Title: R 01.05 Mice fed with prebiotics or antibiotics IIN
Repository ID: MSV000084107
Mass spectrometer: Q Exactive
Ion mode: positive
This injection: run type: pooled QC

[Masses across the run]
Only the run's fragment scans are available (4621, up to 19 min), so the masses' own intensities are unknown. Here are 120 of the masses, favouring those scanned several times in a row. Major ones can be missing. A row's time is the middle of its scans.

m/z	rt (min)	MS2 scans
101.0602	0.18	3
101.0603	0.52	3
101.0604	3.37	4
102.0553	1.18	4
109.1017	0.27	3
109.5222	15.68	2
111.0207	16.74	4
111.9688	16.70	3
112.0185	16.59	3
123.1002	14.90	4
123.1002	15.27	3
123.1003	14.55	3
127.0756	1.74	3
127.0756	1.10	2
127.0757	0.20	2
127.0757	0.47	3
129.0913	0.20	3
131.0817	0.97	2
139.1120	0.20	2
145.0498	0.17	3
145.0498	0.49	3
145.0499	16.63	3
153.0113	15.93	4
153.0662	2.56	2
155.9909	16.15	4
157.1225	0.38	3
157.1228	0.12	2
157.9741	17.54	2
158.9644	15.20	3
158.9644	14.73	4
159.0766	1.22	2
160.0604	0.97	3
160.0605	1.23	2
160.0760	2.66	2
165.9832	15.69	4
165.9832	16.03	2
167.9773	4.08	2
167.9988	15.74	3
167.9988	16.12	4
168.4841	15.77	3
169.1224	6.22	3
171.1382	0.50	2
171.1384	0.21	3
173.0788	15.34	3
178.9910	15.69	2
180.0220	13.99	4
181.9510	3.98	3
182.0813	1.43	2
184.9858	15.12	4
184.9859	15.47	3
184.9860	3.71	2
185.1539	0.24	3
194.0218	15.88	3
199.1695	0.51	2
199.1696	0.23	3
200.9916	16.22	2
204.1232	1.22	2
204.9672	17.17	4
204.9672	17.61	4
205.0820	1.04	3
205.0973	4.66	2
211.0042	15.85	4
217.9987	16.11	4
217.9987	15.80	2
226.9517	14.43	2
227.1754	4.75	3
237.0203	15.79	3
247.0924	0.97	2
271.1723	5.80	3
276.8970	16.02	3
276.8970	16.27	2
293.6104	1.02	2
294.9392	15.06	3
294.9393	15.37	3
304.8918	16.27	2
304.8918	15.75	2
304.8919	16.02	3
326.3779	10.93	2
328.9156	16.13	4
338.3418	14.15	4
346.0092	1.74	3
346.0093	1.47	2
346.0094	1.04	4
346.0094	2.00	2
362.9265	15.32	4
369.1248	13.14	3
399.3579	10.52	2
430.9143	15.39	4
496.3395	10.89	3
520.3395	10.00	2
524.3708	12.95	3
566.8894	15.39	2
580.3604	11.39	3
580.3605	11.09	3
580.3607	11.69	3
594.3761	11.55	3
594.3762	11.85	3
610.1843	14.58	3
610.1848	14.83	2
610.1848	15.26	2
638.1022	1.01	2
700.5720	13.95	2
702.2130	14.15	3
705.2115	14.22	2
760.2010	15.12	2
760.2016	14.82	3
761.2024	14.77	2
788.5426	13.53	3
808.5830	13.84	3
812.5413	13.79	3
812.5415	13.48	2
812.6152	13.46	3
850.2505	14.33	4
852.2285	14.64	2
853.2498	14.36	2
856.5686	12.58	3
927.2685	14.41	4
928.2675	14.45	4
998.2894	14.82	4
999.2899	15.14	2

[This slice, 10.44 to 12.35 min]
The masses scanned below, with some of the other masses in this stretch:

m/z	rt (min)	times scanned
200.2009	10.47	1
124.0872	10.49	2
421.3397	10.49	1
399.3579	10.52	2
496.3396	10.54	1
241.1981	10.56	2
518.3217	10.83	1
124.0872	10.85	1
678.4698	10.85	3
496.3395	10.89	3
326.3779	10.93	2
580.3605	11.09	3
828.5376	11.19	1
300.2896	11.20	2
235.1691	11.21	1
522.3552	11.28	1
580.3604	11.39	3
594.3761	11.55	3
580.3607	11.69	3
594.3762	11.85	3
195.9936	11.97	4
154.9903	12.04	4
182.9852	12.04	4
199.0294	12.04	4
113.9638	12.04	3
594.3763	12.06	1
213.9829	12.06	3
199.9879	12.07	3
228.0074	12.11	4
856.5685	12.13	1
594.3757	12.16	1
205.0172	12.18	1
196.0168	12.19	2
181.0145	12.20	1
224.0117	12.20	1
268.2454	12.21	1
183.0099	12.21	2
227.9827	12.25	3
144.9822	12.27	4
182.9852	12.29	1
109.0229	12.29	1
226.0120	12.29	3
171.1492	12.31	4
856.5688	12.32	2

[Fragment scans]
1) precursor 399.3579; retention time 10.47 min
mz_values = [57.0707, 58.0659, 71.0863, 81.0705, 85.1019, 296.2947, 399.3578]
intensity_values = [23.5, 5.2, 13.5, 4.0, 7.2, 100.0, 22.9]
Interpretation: [M+H]+ of C23H46N2O3; probably pendecamaine, CCCCCCCCCCCCCCCC(=O)NCCC[N+](C)(C)CC(=O)[O-] or a near isomer. Confidence 0.82. Likely class: Carboxylic acids and derivatives.
Annotated peaks: m/z 57.0707 C4H9+; m/z 58.0659 C3H8N+; m/z 71.0863 C5H11+; m/z 81.0705 C6H9+; m/z 85.1019 C6H13+; m/z 296.2947 C19H38NO+; m/z 399.3578 precursor

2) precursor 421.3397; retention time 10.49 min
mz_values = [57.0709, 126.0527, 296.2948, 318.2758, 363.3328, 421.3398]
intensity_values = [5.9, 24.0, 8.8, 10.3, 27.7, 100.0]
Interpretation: Comes out with scan 1, and the two masses fit one molecule, C23H46N2O3, as [M+H]+ there and [M+Na]+ here. The ion is then C23H46N2NaO3+.
Annotated peaks: m/z 57.0709 C4H9+; m/z 126.0527 C4H9NNaO2+; m/z 296.2948 C19H38NO+; m/z 421.3398 precursor

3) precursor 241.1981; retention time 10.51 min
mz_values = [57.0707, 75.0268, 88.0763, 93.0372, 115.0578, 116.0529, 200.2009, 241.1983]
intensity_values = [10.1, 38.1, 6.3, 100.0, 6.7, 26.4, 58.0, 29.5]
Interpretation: No formula scored well. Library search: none.

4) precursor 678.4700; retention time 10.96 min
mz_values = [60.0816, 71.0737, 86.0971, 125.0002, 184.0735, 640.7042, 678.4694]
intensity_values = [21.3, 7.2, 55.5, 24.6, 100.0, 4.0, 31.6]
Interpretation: C35H69NO9P+; most likely C35H68NO9P as [M+H]+. No structure assigned. Confidence 0.81. Likely class: Glycerophospholipids.
Annotated peaks: m/z 60.0816 C3H10N+; m/z 86.0971 C5H12N+; m/z 125.0002 C2H6O4P+; m/z 184.0735 C5H15NO4P+; m/z 678.4694 precursor

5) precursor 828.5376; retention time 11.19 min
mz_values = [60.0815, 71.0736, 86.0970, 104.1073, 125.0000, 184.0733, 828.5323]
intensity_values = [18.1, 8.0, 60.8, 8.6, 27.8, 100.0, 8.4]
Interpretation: Likely the lipid PC 36:5;O3 (C44H78NO11P, [M+H]+). Confidence 0.80.
Annotated peaks: m/z 60.0815 C3H10N+; m/z 86.0970 C5H12N+; m/z 104.1073 C5H14NO+; m/z 125.0000 C2H6O4P+; m/z 184.0733 C5H15NO4P+; m/z 828.5323 precursor

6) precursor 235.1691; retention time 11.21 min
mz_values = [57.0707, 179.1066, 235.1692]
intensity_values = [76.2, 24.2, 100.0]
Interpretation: C15H23O2+; most likely C15H22O2 as [M+H]+. No structure assigned. Confidence 0.95.
Annotated peaks: m/z 57.0707 C4H9+; m/z 179.1066 C11H15O2+ loss of C4H8; m/z 235.1692 precursor
Possible structures for C15H22O2 [M+H]+ (probability): 0.50 3,5-Ditert-butyl-4-hydroxybenzaldehyde, CC(C)(C)c1cc(C=O)cc(C(C)(C)C)c1O; 0.08 3,5-Di-tert-butylsalicylaldehyde, CC(C)(C)c1cc(C=O)c(O)c(C(C)(C)C)c1; 0.06 2-methylpropyl 4-tert-butylbenzoate, CC(C)COC(=O)c1ccc(C(C)(C)C)cc1; 0.36 something else

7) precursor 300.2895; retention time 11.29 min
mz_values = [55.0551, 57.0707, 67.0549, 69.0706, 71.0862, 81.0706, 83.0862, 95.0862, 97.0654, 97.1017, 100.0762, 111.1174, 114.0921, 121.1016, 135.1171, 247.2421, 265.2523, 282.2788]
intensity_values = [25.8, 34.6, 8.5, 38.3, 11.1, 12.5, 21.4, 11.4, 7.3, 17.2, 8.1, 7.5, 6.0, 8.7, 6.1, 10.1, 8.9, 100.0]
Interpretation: Composition C18H38NO2+; not identified further. Confidence 1.00. Likely class: Fatty Acyls.
Annotated peaks: m/z 55.0551 C4H7+; m/z 57.0707 C4H9+; m/z 67.0549 C5H7+; m/z 69.0706 C5H9+; m/z 71.0862 C5H11+; m/z 81.0706 C6H9+; m/z 83.0862 C6H11+; m/z 95.0862 C7H11+; m/z 97.0654 C6H9O+; m/z 97.1017 C7H13+; m/z 100.0762 C5H10NO+; m/z 111.1174 C8H15+; m/z 114.0921 C6H12NO+; m/z 121.1016 C9H13+; m/z 135.1171 C10H15+; m/z 247.2421 C18H31+ loss of 2 H2O + NH3

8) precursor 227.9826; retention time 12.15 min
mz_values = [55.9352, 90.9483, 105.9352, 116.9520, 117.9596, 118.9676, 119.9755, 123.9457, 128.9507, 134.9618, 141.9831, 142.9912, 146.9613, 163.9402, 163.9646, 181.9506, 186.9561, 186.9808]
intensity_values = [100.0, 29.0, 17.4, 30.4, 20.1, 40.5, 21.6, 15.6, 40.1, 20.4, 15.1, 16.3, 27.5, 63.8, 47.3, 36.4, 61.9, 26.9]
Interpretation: Reads as inorganic or metal-containing ion. Confidence 0.80.

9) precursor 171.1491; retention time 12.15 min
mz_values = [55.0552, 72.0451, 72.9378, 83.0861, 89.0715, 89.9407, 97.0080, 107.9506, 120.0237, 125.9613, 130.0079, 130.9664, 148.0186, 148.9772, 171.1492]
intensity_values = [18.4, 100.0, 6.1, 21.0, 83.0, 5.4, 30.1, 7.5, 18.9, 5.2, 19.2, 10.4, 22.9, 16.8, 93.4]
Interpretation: C9H19N2O+; most likely C9H18N2O as [M+H]+. No structure assigned. Confidence 0.78.
Annotated peaks: m/z 55.0552 C4H7+; m/z 72.0451 C3H6NO+ loss of C6H13N; m/z 83.0861 C6H11+ loss of C3H8N2O; m/z 89.0715 C3H9N2O+ loss of C6H10; m/z 171.1492 precursor
Possible structures for C9H18N2O [M+H]+ (probability): 0.43 3-Cyclohexyl-1,1-dimethylurea, CN(C)C(=O)NC1CCCCC1; 0.57 something else

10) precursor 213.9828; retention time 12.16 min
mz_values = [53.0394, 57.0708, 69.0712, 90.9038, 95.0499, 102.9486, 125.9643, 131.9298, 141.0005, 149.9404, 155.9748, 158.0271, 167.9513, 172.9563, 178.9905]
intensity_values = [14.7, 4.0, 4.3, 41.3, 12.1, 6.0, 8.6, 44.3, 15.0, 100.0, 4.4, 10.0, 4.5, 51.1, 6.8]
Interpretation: No formula scored well. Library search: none.

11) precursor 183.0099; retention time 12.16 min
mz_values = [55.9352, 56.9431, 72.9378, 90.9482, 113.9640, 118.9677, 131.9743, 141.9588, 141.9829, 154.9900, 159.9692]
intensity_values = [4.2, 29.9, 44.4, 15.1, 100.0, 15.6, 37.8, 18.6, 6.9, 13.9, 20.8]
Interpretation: Reads as inorganic or metal-containing ion. Confidence 0.80.

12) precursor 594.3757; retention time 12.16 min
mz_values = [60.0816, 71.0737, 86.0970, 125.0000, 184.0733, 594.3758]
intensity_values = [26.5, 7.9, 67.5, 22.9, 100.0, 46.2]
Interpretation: Likely the lipid PC 21:1;O (C29H57NO9P, [M]+). Confidence 0.85.
Annotated peaks: m/z 60.0816 C3H10N+; m/z 86.0970 C5H12N+; m/z 125.0000 C2H6O4P+; m/z 184.0733 C5H15NO4P+; m/z 594.3758 precursor

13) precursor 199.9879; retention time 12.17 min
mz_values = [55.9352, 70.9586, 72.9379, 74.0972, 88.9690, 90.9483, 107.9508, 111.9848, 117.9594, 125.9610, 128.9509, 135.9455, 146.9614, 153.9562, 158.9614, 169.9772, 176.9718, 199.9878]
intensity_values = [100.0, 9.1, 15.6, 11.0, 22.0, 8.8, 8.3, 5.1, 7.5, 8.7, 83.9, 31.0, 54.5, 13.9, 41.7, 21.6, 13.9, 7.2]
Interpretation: Reads as inorganic or metal-containing ion. Confidence 0.80.

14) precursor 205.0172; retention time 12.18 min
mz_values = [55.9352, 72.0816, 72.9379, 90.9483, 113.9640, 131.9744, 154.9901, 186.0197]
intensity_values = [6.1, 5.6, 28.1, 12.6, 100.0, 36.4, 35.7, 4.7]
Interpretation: Reads as inorganic or metal-containing ion. Confidence 0.80.

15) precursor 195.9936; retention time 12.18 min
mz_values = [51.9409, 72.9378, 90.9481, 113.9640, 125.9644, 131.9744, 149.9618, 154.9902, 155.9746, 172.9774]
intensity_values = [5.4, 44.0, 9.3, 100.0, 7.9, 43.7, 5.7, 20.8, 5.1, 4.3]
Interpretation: Reads as inorganic or metal-containing ion. Confidence 0.80.

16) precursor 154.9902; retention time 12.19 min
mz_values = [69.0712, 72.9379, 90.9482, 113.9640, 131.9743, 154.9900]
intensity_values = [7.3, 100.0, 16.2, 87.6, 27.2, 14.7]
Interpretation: Reads as inorganic or metal-containing ion. Confidence 0.80.

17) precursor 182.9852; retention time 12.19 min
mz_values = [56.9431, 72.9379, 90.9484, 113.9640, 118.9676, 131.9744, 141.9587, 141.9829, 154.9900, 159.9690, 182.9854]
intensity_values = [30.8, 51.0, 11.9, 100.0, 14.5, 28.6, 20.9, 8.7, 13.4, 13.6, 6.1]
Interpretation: Reads as inorganic or metal-containing ion. Confidence 0.80.

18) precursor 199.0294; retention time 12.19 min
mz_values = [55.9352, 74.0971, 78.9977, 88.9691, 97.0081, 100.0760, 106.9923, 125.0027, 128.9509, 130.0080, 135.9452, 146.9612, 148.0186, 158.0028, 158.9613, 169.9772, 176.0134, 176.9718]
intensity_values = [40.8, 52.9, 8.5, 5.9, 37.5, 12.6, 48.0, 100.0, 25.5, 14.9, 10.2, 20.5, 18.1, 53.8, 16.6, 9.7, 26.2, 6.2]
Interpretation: No formula scored well. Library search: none.

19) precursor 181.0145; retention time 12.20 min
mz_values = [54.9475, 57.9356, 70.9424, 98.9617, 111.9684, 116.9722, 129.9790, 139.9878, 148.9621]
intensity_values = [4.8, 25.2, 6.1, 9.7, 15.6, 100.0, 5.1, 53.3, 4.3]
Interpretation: Reads as inorganic or metal-containing ion. Confidence 0.80.

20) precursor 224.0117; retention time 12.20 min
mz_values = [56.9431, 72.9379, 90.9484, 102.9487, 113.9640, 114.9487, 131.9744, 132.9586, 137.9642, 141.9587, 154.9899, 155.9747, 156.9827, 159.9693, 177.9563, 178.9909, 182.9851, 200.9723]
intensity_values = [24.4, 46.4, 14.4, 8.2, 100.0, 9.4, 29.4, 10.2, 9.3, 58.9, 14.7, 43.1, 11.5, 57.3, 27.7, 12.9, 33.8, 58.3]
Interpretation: Reads as inorganic or metal-containing ion. Confidence 0.80.

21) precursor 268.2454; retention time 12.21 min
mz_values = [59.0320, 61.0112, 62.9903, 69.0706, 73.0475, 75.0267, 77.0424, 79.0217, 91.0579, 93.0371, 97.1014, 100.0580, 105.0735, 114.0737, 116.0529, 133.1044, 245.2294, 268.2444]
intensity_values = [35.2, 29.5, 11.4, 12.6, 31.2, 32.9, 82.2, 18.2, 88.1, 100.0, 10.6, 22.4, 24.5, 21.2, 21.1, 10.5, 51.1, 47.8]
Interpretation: No formula scored well. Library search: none.

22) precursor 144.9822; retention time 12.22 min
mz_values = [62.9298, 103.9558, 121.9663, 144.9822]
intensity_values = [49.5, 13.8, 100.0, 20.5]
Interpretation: Reads as inorganic or metal-containing ion. Confidence 0.80.

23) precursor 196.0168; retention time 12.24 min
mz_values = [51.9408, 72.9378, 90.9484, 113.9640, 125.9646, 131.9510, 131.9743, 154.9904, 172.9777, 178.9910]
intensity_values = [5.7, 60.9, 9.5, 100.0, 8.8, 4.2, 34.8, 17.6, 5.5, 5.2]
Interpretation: Reads as inorganic or metal-containing ion. Confidence 0.80.

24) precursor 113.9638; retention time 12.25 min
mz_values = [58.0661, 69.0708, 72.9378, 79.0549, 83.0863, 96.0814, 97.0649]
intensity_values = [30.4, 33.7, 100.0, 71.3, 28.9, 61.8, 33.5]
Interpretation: Reads as iron adduct ion (FeC2H4NO+). This scan alone may not settle the call. Confidence 0.95.

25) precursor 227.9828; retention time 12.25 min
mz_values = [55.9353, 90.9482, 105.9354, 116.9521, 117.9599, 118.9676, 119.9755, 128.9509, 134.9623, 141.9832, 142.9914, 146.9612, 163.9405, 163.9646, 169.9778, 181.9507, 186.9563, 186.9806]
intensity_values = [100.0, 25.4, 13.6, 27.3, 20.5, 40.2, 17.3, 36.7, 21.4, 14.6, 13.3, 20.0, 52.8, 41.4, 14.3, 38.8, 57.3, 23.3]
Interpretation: Reads as inorganic or metal-containing ion. Confidence 0.80.

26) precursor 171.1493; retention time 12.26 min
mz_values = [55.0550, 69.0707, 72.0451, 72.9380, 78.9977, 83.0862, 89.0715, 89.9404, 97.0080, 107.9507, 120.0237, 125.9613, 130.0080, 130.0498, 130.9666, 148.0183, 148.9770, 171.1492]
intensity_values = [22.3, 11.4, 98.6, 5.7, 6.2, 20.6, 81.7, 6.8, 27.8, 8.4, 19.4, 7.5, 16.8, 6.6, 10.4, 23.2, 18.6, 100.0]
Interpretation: C9H19N2O+; most likely C9H18N2O as [M+H]+. No structure assigned. Confidence 0.78.
Annotated peaks: m/z 55.0550 C4H7+; m/z 69.0707 C5H9+; m/z 72.0451 C3H6NO+ loss of C6H13N; m/z 83.0862 C6H11+ loss of C3H8N2O; m/z 89.0715 C3H9N2O+ loss of C6H10; m/z 171.1492 precursor
Possible structures for C9H18N2O [M+H]+ (probability): 0.42 3-Cyclohexyl-1,1-dimethylurea, CN(C)C(=O)NC1CCCCC1; 0.58 something else

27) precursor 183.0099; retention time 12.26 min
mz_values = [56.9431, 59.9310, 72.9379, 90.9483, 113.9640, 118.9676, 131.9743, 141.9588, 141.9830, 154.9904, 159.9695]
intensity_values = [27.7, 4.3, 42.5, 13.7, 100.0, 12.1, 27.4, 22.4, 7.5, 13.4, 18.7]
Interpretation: Reads as inorganic or metal-containing ion. Confidence 0.80.

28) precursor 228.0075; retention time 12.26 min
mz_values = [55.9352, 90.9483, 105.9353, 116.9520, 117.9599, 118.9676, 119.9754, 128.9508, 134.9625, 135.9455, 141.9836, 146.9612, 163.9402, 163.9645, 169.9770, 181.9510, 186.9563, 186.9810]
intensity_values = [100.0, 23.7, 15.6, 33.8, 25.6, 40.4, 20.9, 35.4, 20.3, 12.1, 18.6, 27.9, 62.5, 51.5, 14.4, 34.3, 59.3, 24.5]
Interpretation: Reads as inorganic or metal-containing ion. Confidence 0.80.

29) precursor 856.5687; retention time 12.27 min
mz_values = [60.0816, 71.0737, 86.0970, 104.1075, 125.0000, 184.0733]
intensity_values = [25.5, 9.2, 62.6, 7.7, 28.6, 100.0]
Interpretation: No formula scored well. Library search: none.

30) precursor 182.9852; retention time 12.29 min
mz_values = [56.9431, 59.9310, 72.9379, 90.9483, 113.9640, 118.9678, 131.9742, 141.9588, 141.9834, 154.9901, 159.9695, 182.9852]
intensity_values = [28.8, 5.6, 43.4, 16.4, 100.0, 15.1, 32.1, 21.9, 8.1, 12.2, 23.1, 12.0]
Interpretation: Reads as inorganic or metal-containing ion. Confidence 0.80.

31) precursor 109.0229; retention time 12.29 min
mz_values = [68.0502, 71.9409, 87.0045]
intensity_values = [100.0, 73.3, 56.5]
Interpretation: Reads as inorganic or metal-containing ion. This scan alone may not settle the call. Confidence 0.78.

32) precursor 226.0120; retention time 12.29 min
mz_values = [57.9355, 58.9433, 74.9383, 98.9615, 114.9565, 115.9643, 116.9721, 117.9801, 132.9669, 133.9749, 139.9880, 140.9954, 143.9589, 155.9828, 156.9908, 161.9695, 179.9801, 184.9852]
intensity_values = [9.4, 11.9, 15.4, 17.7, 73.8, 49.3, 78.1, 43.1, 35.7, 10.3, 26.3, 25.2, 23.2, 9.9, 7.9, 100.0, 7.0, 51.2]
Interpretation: Reads as inorganic or metal-containing ion. Confidence 0.80.

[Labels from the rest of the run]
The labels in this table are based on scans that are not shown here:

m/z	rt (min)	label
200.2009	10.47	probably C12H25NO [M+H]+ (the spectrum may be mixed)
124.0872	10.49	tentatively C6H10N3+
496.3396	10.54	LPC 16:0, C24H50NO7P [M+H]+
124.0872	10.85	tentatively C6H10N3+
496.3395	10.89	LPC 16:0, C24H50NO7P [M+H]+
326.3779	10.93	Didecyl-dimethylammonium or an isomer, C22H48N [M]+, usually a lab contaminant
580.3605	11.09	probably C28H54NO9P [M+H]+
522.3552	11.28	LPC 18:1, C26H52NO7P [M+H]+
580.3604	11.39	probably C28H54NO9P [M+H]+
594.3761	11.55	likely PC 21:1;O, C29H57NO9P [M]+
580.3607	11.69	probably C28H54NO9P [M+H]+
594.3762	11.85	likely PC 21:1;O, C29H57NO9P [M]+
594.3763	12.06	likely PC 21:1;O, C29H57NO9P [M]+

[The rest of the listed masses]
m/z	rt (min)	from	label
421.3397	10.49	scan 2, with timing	probably [M+Na]+ of the molecule that gives 399.3579 (likely pendecamaine or an isomer), usually a lab contaminant
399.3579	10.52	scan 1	likely pendecamaine or an isomer, C23H46N2O3 [M+H]+, usually a lab contaminant
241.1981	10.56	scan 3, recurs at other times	not assigned (perhaps background, or a peak's tail)
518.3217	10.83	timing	probably [M+Na]+ of the molecule that gives 496.3395 (LPC 16:0)
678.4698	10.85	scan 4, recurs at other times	probably C35H68NO9P [M+H]+ (perhaps background, or a peak's tail)
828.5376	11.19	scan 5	likely PC 36:5;O3, C44H78NO11P [M+H]+
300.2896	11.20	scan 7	C18H38NO2+
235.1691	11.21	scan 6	probably C15H22O2 [M+H]+
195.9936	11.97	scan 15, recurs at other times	probably an inorganic or metal-containing ion (perhaps background, or a peak's tail)
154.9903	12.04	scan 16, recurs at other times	probably an inorganic or metal-containing ion (perhaps background, or a peak's tail)
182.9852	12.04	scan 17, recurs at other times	probably an inorganic or metal-containing ion (perhaps background, or a peak's tail)
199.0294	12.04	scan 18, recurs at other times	not assigned (perhaps background, or a peak's tail)
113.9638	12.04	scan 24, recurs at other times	probably an iron adduct ion (perhaps background, or a peak's tail)
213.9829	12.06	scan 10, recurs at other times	not assigned (perhaps background, or a peak's tail)
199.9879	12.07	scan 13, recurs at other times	probably an inorganic or metal-containing ion (perhaps background, or a peak's tail)
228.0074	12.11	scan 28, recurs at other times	probably an inorganic or metal-containing ion (perhaps background, or a peak's tail)
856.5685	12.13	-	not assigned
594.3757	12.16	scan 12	likely PC 21:1;O, C29H57NO9P [M]+
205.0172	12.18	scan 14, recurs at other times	probably an inorganic or metal-containing ion (perhaps background, or a peak's tail)
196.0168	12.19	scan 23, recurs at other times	probably an inorganic or metal-containing ion (perhaps background, or a peak's tail)
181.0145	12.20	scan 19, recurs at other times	probably an inorganic or metal-containing ion (perhaps background, or a peak's tail)
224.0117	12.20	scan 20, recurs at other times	probably an inorganic or metal-containing ion (perhaps background, or a peak's tail)
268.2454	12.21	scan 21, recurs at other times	not assigned (perhaps background, or a peak's tail)
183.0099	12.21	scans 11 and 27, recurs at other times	probably an inorganic or metal-containing ion (perhaps background, or a peak's tail)
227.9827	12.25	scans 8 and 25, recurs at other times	probably an inorganic or metal-containing ion (perhaps background, or a peak's tail)
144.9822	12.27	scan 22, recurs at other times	probably an inorganic or metal-containing ion (perhaps background, or a peak's tail)
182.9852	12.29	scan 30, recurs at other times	probably an inorganic or metal-containing ion (perhaps background, or a peak's tail)
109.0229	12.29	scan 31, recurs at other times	probably an inorganic or metal-containing ion (perhaps background, or a peak's tail)
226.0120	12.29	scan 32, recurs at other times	probably an inorganic or metal-containing ion (perhaps background, or a peak's tail)
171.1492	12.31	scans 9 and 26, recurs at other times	probably C9H18N2O [M+H]+ (perhaps background, or a peak's tail)
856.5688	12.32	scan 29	not assigned

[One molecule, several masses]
- At 10.52 min, 2 masses probably come from one molecule, likely pendecamaine or an isomer (C23H46N2O3), usually a lab contaminant: 399.3579 [M+H]+ and 421.3397 [M+Na]+.
- At 10.89 min, 2 masses probably come from one molecule, LPC 16:0 (C24H50NO7P): 496.3395 [M+H]+ and 518.3217 [M+Na]+.